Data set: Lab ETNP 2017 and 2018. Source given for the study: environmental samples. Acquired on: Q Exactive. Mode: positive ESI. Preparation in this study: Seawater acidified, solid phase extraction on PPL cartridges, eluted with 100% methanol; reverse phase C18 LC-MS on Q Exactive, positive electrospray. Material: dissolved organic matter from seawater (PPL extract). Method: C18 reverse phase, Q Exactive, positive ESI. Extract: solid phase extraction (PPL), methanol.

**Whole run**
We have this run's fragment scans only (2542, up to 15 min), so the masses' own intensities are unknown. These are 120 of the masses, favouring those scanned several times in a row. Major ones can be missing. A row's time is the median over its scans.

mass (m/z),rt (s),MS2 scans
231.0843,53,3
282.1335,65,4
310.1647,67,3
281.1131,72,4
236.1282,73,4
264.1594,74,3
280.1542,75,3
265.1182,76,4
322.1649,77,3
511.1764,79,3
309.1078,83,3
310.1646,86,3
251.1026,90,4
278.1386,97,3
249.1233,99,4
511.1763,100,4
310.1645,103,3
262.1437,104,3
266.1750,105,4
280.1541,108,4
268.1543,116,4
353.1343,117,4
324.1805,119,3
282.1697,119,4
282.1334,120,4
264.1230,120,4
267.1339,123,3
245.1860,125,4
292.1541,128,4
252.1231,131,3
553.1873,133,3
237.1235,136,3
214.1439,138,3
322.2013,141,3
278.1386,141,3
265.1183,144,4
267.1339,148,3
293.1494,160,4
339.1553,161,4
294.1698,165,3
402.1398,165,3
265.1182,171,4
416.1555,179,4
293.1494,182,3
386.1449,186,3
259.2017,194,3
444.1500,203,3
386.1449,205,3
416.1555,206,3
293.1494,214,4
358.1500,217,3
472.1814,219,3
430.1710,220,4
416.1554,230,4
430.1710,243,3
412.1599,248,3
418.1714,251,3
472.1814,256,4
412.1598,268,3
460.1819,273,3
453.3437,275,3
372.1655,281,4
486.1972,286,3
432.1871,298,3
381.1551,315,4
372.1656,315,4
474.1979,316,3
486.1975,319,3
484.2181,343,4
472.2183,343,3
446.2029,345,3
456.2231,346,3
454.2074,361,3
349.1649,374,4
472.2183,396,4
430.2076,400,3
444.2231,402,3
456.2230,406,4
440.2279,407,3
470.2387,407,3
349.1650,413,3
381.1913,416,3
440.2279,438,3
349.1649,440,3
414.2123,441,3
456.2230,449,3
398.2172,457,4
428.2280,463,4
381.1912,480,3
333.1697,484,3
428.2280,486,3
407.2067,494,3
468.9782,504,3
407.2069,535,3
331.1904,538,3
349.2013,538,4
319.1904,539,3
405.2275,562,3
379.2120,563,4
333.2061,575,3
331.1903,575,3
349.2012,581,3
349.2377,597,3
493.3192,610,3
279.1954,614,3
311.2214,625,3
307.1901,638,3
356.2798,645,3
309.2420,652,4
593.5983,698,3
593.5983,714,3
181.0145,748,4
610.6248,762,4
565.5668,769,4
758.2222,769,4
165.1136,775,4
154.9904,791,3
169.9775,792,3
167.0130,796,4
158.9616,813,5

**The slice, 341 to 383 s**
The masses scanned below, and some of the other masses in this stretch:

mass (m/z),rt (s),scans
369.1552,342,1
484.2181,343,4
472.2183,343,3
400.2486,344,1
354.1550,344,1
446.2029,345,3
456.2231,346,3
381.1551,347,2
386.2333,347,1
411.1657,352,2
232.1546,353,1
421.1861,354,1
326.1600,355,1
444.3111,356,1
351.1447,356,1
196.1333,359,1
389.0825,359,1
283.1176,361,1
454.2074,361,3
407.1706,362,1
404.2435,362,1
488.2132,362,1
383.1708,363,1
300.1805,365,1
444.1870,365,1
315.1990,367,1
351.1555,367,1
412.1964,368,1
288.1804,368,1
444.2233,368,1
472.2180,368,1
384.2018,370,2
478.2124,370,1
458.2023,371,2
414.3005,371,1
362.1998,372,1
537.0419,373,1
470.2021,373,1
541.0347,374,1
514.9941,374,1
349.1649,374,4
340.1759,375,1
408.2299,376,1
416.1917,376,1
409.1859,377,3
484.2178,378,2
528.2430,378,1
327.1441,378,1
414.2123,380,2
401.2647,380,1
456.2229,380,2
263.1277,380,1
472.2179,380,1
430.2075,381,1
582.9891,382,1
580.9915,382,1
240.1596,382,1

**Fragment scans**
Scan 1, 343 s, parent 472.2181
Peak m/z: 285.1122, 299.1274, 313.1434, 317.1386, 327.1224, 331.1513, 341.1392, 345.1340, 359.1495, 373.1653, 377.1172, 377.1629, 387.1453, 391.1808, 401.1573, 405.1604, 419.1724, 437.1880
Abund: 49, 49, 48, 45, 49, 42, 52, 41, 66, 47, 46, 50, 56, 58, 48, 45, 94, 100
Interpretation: Ion C22H34NO10+, likely [M+NH4]+ of C22H30O10; structure open.

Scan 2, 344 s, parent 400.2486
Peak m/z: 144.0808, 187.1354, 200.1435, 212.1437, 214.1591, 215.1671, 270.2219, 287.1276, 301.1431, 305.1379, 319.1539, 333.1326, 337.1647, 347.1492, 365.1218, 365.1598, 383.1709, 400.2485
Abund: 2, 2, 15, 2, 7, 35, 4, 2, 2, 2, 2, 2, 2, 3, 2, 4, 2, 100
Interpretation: Ion formula probably C24H34NO4+.
Peaks: 400.2485: C24H34NO4+ precursor; 301.1431: C18H21O4+ loss of C6H13N; 287.1276: C17H19O4+ loss of C7H15N; 270.2219: C19H28N+ loss of C5H6O4; 215.1671: C15H21N+•; 214.1591: C15H20N+ loss of C9H14O4; 212.1437: C15H18N+ loss of C9H16O4; 200.1435: C14H18N+; 144.0808: C10H10N+

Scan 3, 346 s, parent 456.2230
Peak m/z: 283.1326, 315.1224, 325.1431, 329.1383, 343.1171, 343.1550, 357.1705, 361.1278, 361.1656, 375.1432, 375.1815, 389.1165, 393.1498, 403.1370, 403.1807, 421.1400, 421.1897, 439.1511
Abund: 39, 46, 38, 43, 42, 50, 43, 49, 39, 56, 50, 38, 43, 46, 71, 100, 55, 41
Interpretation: Ion formula C22H34NO9+; adduct and structure open.

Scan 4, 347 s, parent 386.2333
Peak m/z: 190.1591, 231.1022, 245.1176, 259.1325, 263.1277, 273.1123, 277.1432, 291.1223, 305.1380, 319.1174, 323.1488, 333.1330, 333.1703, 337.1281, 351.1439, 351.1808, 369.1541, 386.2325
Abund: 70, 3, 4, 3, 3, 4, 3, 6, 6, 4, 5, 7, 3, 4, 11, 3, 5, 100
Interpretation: Ranked ion formulas (unconfirmed): C23H32NO4+, score 0.20. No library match.

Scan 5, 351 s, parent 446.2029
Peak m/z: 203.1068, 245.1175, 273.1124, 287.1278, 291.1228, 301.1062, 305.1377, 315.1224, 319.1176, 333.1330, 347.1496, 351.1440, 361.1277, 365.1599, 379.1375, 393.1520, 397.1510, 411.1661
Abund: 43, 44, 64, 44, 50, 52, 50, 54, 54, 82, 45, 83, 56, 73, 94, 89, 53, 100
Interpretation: Ion C20H32NO10+, likely [M+NH4]+ of C20H28O10; structure open.
Peaks: 411.1661: C20H27O9+ loss of H2O + NH3; 379.1375: C19H23O8+; 365.1599: C19H25O7+; 361.1277: C19H21O7+; 351.1440: C18H23O7+; 347.1496: C19H23O6+; 333.1330: C18H21O6+; 319.1176: C17H19O6+; 315.1224: C18H19O5+; 305.1377: C17H21O5+; 301.1062: C17H17O5+; 287.1278: C17H19O4+; 245.1175: C15H17O3+; 203.1068: C13H15O2+

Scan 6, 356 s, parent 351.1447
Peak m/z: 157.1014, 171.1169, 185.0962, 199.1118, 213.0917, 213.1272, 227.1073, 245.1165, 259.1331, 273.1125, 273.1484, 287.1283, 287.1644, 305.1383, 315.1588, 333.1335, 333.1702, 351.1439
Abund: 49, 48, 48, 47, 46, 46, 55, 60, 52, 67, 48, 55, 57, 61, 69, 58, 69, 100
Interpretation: Ion C18H23O7+, likely [M+H]+ of C18H22O7; structure open.
Peaks: 351.1439: C18H23O7+ precursor; 333.1335: C18H21O6+ loss of H2O; 305.1383: C17H21O5+ loss of CH2O2; 287.1283: C17H19O4+ loss of CH2O2 + H2O; 273.1484: C17H21O3+ loss of CH2O4; 273.1125: C16H17O4+ loss of C2H6O3; 259.1331: C16H19O3+ loss of C2H4O4; 245.1165: C15H17O3+ loss of C3H6O4; 227.1073: C15H15O2+ loss of C3H8O5; 213.1272: C15H17O+ loss of C3H6O6; 213.0917: C14H13O2+ loss of C4H10O5; 199.1118: C14H15O+ loss of C4H8O6; 185.0962: C13H13O+ loss of C5H10O6; 171.1169: C13H15+ loss of C5H8O7; 157.1014: C12H13+ loss of C6H10O7

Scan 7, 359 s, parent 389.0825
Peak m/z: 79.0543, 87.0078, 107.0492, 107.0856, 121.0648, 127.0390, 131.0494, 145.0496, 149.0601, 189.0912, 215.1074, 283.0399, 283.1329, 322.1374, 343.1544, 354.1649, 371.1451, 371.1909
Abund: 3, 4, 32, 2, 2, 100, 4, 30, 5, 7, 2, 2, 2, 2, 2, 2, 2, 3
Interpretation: By mass alone: 145.0496 C6H9O4+, 127.0390 C6H7O3+, 107.0492 C7H7O+. No formula scored well. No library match.

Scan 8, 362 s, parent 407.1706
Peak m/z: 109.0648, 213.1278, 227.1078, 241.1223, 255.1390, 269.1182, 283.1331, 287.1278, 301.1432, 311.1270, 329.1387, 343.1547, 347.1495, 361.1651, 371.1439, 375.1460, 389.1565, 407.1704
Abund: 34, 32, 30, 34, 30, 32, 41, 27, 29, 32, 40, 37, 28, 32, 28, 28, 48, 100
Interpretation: Ion C21H27O8+, likely [M+H]+ of C21H26O8; structure open.
Peaks: 407.1704: C21H27O8+ precursor; 361.1651: C20H25O6+ loss of CH2O2; 347.1495: C19H23O6+ loss of C2H4O2; 343.1547: C20H23O5+ loss of CH2O2 + H2O; 329.1387: C19H21O5+ loss of C2H6O3; 311.1270: C19H19O4+; 301.1432: C18H21O4+ loss of C3H6O4; 287.1278: C17H19O4+ loss of C4H8O4; 283.1331: C18H19O3+ loss of C3H8O5; 269.1182: C17H17O3+ loss of C4H10O5; 255.1390: C17H19O2+ loss of C4H8O6; 241.1223: C16H17O2+ loss of C5H10O6; 213.1278: C15H17O+ loss of C6H10O7; 109.0648: C7H9O+

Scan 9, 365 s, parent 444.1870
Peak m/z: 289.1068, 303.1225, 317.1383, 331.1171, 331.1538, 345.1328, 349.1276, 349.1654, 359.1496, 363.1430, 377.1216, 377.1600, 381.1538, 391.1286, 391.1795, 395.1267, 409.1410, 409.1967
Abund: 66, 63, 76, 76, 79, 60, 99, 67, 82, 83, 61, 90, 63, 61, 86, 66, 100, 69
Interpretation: Ion C20H30NO10+, likely [M+NH4]+ of C20H26O10; structure open.
Peaks: 381.1538: C19H25O8+ loss of CH5NO2; 363.1430: C19H23O7+; 349.1654: C19H25O6+ loss of CH5NO4; 349.1276: C18H21O7+; 345.1328: C19H21O6+; 331.1538: C19H23O5+; 331.1171: C18H19O6+; 317.1383: C18H21O5+; 303.1225: C17H19O5+

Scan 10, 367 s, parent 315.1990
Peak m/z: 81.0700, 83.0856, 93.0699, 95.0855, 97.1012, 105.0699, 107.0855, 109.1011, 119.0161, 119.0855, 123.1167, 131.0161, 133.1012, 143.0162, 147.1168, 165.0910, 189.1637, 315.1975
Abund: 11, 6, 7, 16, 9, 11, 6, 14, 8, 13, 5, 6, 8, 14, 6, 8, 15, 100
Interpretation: By mass alone: 123.1167 C9H15+, 109.1011 C8H13+, 107.0855 C8H11+, 105.0699 C8H9+, 97.1012 C7H13+, 95.0855 C7H11+, 93.0699 C7H9+, 83.0856 C6H11+, 81.0700 C6H9+. Ranked ion formulas (unconfirmed): C17H31O3S+, score 0.44. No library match.

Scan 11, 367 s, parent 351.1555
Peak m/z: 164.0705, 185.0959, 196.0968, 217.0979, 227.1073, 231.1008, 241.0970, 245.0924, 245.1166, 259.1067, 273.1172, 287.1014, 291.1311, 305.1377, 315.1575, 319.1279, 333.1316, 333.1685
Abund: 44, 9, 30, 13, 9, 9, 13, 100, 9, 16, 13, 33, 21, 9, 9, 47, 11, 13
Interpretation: Ion C17H23N2O6+, likely [M+H]+ of C17H22N2O6; structure open. A better scan would help confirm this.
Peaks: 319.1279: C16H19N2O5+ loss of CH4O; 245.1166: C15H17O3+ loss of C2H6N2O3; 245.0924: C13H13N2O3+ loss of C4H10O3; 241.0970: C14H13N2O2+; 231.1008: C14H15O3+ loss of C3H8N2O3; 227.1073: C15H15O2+ loss of C2H8N2O4; 217.0979: C12H13N2O2+ loss of C5H10O4; 196.0968: C10H14NO3+ loss of C7H9NO3; 185.0959: C13H13O+ loss of C4H10N2O5; 164.0705: C9H10NO2+ loss of C8H13NO4

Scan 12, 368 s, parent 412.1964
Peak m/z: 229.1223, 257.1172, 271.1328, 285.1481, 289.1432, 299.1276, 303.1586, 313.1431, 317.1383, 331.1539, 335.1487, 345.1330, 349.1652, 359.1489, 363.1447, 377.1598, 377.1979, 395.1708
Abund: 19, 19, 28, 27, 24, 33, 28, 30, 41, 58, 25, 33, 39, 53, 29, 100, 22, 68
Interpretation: Ion C20H30NO8+, likely [M+NH4]+ of C20H26O8; structure open. A better scan would help confirm this.
Peaks: 395.1708: C20H27O8+ loss of NH3; 377.1598: C20H25O7+ loss of H2O + NH3; 363.1447: C19H23O7+; 359.1489: C20H23O6+ loss of 2 H2O + NH3; 349.1652: C19H25O6+ loss of CH5NO2; 345.1330: C19H21O6+; 335.1487: C18H23O6+ loss of C2H7NO2; 331.1539: C19H23O5+; 317.1383: C18H21O5+; 313.1431: C19H21O4+; 303.1586: C18H23O4+ loss of C2H7NO4; 299.1276: C18H19O4+; 289.1432: C17H21O4+ loss of C3H9NO4; 285.1481: C18H21O3+; 271.1328: C17H19O3+; 229.1223: C15H17O2+ loss of C5H13NO6

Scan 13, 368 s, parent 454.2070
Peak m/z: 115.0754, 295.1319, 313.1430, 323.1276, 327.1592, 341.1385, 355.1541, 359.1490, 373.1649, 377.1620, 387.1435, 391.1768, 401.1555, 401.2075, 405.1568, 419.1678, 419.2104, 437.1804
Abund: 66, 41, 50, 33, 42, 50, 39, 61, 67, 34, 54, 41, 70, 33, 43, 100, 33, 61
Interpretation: Ion C22H32NO9+, likely [M+NH4]+ of C22H28O9; structure open.
Peaks: 437.1804: C22H29O9+ loss of NH3; 387.1435: C21H23O7+; 373.1649: C21H25O6+; 359.1490: C20H23O6+; 355.1541: C21H23O5+; 341.1385: C20H21O5+; 327.1592: C20H23O4+; 323.1276: C20H19O4+; 313.1430: C19H21O4+; 295.1319: C19H19O3+; 115.0754: C6H11O2+

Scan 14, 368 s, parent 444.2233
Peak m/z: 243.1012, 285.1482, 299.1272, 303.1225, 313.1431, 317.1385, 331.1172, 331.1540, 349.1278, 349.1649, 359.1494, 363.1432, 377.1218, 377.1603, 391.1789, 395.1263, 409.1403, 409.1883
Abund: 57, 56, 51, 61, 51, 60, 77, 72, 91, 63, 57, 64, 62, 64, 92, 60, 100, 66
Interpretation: Ion C21H34NO9+, likely [M+NH4]+ of C21H30O9; structure open.
Peaks: 377.1603: C20H25O7+; 363.1432: C19H23O7+; 359.1494: C20H23O6+; 349.1649: C19H25O6+; 349.1278: C18H21O7+; 331.1540: C19H23O5+; 331.1172: C18H19O6+; 317.1385: C18H21O5+; 313.1431: C19H21O4+; 299.1272: C18H19O4+; 285.1482: C18H21O3+; 243.1012: C15H15O3+

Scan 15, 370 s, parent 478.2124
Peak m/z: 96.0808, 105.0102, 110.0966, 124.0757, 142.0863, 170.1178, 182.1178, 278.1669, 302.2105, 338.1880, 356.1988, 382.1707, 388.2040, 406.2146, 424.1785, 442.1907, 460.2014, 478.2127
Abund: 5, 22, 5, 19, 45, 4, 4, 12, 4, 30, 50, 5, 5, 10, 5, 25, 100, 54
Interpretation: Losses from the precursor: H2O to 460.2014, 2 H2O to 442.1907. By mass alone: 142.0863 C7H12NO2+, 124.0757 C7H10NO+. Ranked ion formulas (unconfirmed): C23H38Cl2NO5+, score 0.08. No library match.

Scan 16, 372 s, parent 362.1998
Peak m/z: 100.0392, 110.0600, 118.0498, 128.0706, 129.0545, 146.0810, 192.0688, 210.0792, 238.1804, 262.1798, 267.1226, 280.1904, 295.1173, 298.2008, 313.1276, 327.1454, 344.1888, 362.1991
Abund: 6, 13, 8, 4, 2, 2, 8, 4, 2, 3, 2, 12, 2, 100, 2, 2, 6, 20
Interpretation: Ranked ion formulas (unconfirmed): C17H32NO5S+, score 0.89. If right, neutral C17H31NO5S, [M+H]+. Under C17H32NO5S+: fragments: 344.1888 C17H30NO4S+, 298.2008 C16H28NO4+, 280.1904 C16H26NO3+, 192.0688 C7H14NO3S+, 128.0706 C6H10NO2+, 118.0498 C4H8NO3+, 110.0600 C6H8NO+, 100.0392 C4H6NO2+. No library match.

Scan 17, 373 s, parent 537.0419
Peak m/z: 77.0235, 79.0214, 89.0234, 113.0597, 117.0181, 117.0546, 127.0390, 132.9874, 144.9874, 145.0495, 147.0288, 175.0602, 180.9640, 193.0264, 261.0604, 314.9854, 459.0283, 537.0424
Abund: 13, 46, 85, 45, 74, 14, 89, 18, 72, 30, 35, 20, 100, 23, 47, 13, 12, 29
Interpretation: By mass alone: 147.0288 C5H7O5+, 145.0495 C6H9O4+, 127.0390 C6H7O3+, 117.0546 C5H9O3+, 113.0597 C6H9O2+, 89.0234 C3H5O3+, 77.0235 C2H5O3+. No formula scored well. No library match.

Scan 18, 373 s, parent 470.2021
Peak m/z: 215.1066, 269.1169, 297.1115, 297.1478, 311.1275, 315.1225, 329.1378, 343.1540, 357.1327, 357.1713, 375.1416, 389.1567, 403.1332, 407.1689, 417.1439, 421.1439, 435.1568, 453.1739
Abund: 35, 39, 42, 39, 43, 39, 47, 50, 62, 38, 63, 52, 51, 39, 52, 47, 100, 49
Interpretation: Ion C22H32NO10+, likely [M+NH4]+ of C22H28O10; structure open.

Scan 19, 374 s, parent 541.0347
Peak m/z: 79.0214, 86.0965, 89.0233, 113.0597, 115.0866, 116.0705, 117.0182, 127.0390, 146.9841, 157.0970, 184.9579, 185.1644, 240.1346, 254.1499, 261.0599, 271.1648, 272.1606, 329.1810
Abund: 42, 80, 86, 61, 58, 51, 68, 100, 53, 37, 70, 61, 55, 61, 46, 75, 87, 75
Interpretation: By mass alone: 157.0970 C7H13N2O2+, 127.0390 C6H7O3+, 117.0182 C4H5O4+, 116.0705 C5H10NO2+, 115.0866 C5H11N2O+, 113.0597 C6H9O2+, 89.0233 C3H5O3+, 86.0965 C5H12N+. No formula scored well. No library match.

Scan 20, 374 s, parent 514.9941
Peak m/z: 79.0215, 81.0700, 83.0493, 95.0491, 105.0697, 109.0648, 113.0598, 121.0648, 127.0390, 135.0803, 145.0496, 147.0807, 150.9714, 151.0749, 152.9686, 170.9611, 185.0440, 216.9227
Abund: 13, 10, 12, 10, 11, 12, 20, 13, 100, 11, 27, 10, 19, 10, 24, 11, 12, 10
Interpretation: By mass alone: 145.0496 C6H9O4+, 135.0803 C9H11O+, 127.0390 C6H7O3+, 121.0648 C8H9O+, 113.0598 C6H9O2+, 109.0648 C7H9O+, 105.0697 C8H9+, 95.0491 C6H7O+, 83.0493 C5H7O+, 81.0700 C6H9+. No formula scored well. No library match.

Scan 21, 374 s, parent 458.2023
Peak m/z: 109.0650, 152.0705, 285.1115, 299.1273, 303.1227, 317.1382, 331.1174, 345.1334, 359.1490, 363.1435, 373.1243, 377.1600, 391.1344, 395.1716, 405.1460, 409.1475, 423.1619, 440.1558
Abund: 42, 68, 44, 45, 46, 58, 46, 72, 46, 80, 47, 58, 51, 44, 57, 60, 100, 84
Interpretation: Ion formula C21H32NO10+; adduct and structure open. Another ion of the same compound would help confirm this.
Peaks: 395.1716: C20H27O8+ loss of CH5NO2; 377.1600: C20H25O7+; 363.1435: C19H23O7+; 359.1490: C20H23O6+; 345.1334: C19H21O6+; 331.1174: C18H19O6+; 317.1382: C18H21O5+; 299.1273: C18H19O4+; 152.0705: C8H10NO2+; 109.0650: C7H9O+

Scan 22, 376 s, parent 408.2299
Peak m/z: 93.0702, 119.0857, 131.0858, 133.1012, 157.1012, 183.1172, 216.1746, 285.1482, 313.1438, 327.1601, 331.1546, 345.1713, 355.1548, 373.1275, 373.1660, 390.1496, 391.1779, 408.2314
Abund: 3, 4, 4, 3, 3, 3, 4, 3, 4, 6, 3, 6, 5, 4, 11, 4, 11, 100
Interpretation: Ion C23H35ClNO3+, likely [M+H]+ of C23H34ClNO3; structure open. A better scan would help confirm this.
Peaks: 408.2314: C23H35ClNO3+ precursor; 327.1601: C17H26ClNO3+•; 313.1438: C16H24ClNO3+•; 285.1482: C15H24ClNO2+•; 216.1746: C15H22N+ loss of C8H13ClO3; 183.1172: C14H15+; 157.1012: C12H13+; 133.1012: C10H13+; 131.0858: C10H11+; 119.0857: C9H11+; 93.0702: C7H9+
Ranked candidates for C23H34ClNO3 [M+H]+: Pinnarine, CC1=CCC2CCCC3(CCCC3C(C)C=CC(O)C=C(Cl)CCOC1=O)N2, p=0.09; CC1C=CC(O)C=C(Cl)CCOC(=O)C2CCC3CCCC4(CCCC14)N3C2, p=0.04; not listed, p=0.87

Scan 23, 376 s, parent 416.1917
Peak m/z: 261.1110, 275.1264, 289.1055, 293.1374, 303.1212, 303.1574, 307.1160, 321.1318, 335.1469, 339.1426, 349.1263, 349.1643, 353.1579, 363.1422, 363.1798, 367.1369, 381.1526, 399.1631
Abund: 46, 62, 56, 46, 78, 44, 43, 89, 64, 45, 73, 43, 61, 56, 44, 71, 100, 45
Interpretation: Ion formula C19H30NO9+; adduct and structure open. Another ion of the same compound would help confirm this.

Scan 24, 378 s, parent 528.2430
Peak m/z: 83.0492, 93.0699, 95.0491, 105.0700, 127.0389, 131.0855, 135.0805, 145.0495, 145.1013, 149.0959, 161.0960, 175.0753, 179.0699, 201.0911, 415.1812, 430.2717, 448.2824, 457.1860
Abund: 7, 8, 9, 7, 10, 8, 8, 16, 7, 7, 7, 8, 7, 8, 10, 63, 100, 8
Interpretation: By mass alone: 149.0959 C10H13O+, 145.1013 C11H13+, 135.0805 C9H11O+, 131.0855 C10H11+, 127.0389 C6H7O3+, 105.0700 C8H9+, 95.0491 C6H7O+, 93.0699 C7H9+, 83.0492 C5H7O+. No formula scored well. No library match.

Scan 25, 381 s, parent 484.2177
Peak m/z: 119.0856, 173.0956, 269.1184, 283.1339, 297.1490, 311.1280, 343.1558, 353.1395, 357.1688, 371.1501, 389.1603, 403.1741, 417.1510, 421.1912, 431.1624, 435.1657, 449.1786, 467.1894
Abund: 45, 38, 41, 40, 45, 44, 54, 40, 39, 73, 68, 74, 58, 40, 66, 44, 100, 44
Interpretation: Ion formula C23H34NO10+; adduct and structure open.
Peaks: 435.1657: C22H27O9+; 403.1741: C22H27O7+; 389.1603: C21H25O7+; 371.1501: C21H23O6+; 357.1688: C21H25O5+; 353.1395: C21H21O5+; 173.0956: C12H13O+; 119.0856: C9H11+

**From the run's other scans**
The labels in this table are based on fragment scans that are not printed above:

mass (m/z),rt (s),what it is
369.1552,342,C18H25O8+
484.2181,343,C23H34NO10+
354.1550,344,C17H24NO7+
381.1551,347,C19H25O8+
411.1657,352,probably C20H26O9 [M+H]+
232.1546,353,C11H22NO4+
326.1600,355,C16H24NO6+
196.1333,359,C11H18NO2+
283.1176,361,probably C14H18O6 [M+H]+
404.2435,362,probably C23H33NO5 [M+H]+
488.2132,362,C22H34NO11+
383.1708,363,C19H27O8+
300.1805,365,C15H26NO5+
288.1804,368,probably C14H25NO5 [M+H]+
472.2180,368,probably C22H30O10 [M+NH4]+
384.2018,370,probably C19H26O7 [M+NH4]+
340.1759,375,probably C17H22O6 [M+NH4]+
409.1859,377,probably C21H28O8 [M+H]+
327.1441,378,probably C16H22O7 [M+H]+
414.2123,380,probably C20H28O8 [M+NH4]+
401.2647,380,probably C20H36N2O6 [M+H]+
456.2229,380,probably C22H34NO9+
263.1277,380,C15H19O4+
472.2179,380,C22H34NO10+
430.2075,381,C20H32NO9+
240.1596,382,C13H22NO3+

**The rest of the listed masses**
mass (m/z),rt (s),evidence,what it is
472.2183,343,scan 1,probably C22H30O10 [M+NH4]+
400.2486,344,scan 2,tentatively C24H34NO4+
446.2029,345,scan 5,probably C20H28O10 [M+NH4]+
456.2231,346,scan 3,probably C22H34NO9+
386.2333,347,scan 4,not assigned
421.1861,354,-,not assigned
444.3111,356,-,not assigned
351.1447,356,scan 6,probably C18H22O7 [M+H]+
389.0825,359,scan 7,not assigned
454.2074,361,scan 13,probably C22H28O9 [M+NH4]+
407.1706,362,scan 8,probably C21H26O8 [M+H]+
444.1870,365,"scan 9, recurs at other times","probably C20H26O10 [M+NH4]+ (perhaps background, or a peak's tail)"
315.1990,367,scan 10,not assigned
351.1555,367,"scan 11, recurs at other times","probably C17H22N2O6 [M+H]+ (perhaps background, or a peak's tail)"
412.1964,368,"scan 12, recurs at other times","probably C20H26O8 [M+NH4]+ (perhaps background, or a peak's tail)"
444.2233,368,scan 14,probably C21H30O9 [M+NH4]+
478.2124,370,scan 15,not assigned
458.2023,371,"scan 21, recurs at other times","probably C21H32NO10+ (perhaps background, or a peak's tail)"
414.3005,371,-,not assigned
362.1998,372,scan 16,not assigned
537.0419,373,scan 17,not assigned
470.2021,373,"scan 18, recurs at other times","probably C22H28O10 [M+NH4]+ (perhaps background, or a peak's tail)"
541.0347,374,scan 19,not assigned
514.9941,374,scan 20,not assigned
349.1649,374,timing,probably [M+H-H2O]+ of the molecule that gives 384.2018 (C19H26O7)
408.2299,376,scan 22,probably C23H34ClNO3 [M+H]+
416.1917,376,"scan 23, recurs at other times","probably C19H30NO9+ (perhaps background, or a peak's tail)"
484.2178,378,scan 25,C23H34NO10+
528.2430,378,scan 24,not assigned
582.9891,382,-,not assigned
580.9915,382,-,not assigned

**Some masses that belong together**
- At 370 s, 2 masses probably come from one molecule, C19H26O7: 384.2018 [M+NH4]+ and 349.1649 [M+H-H2O]+.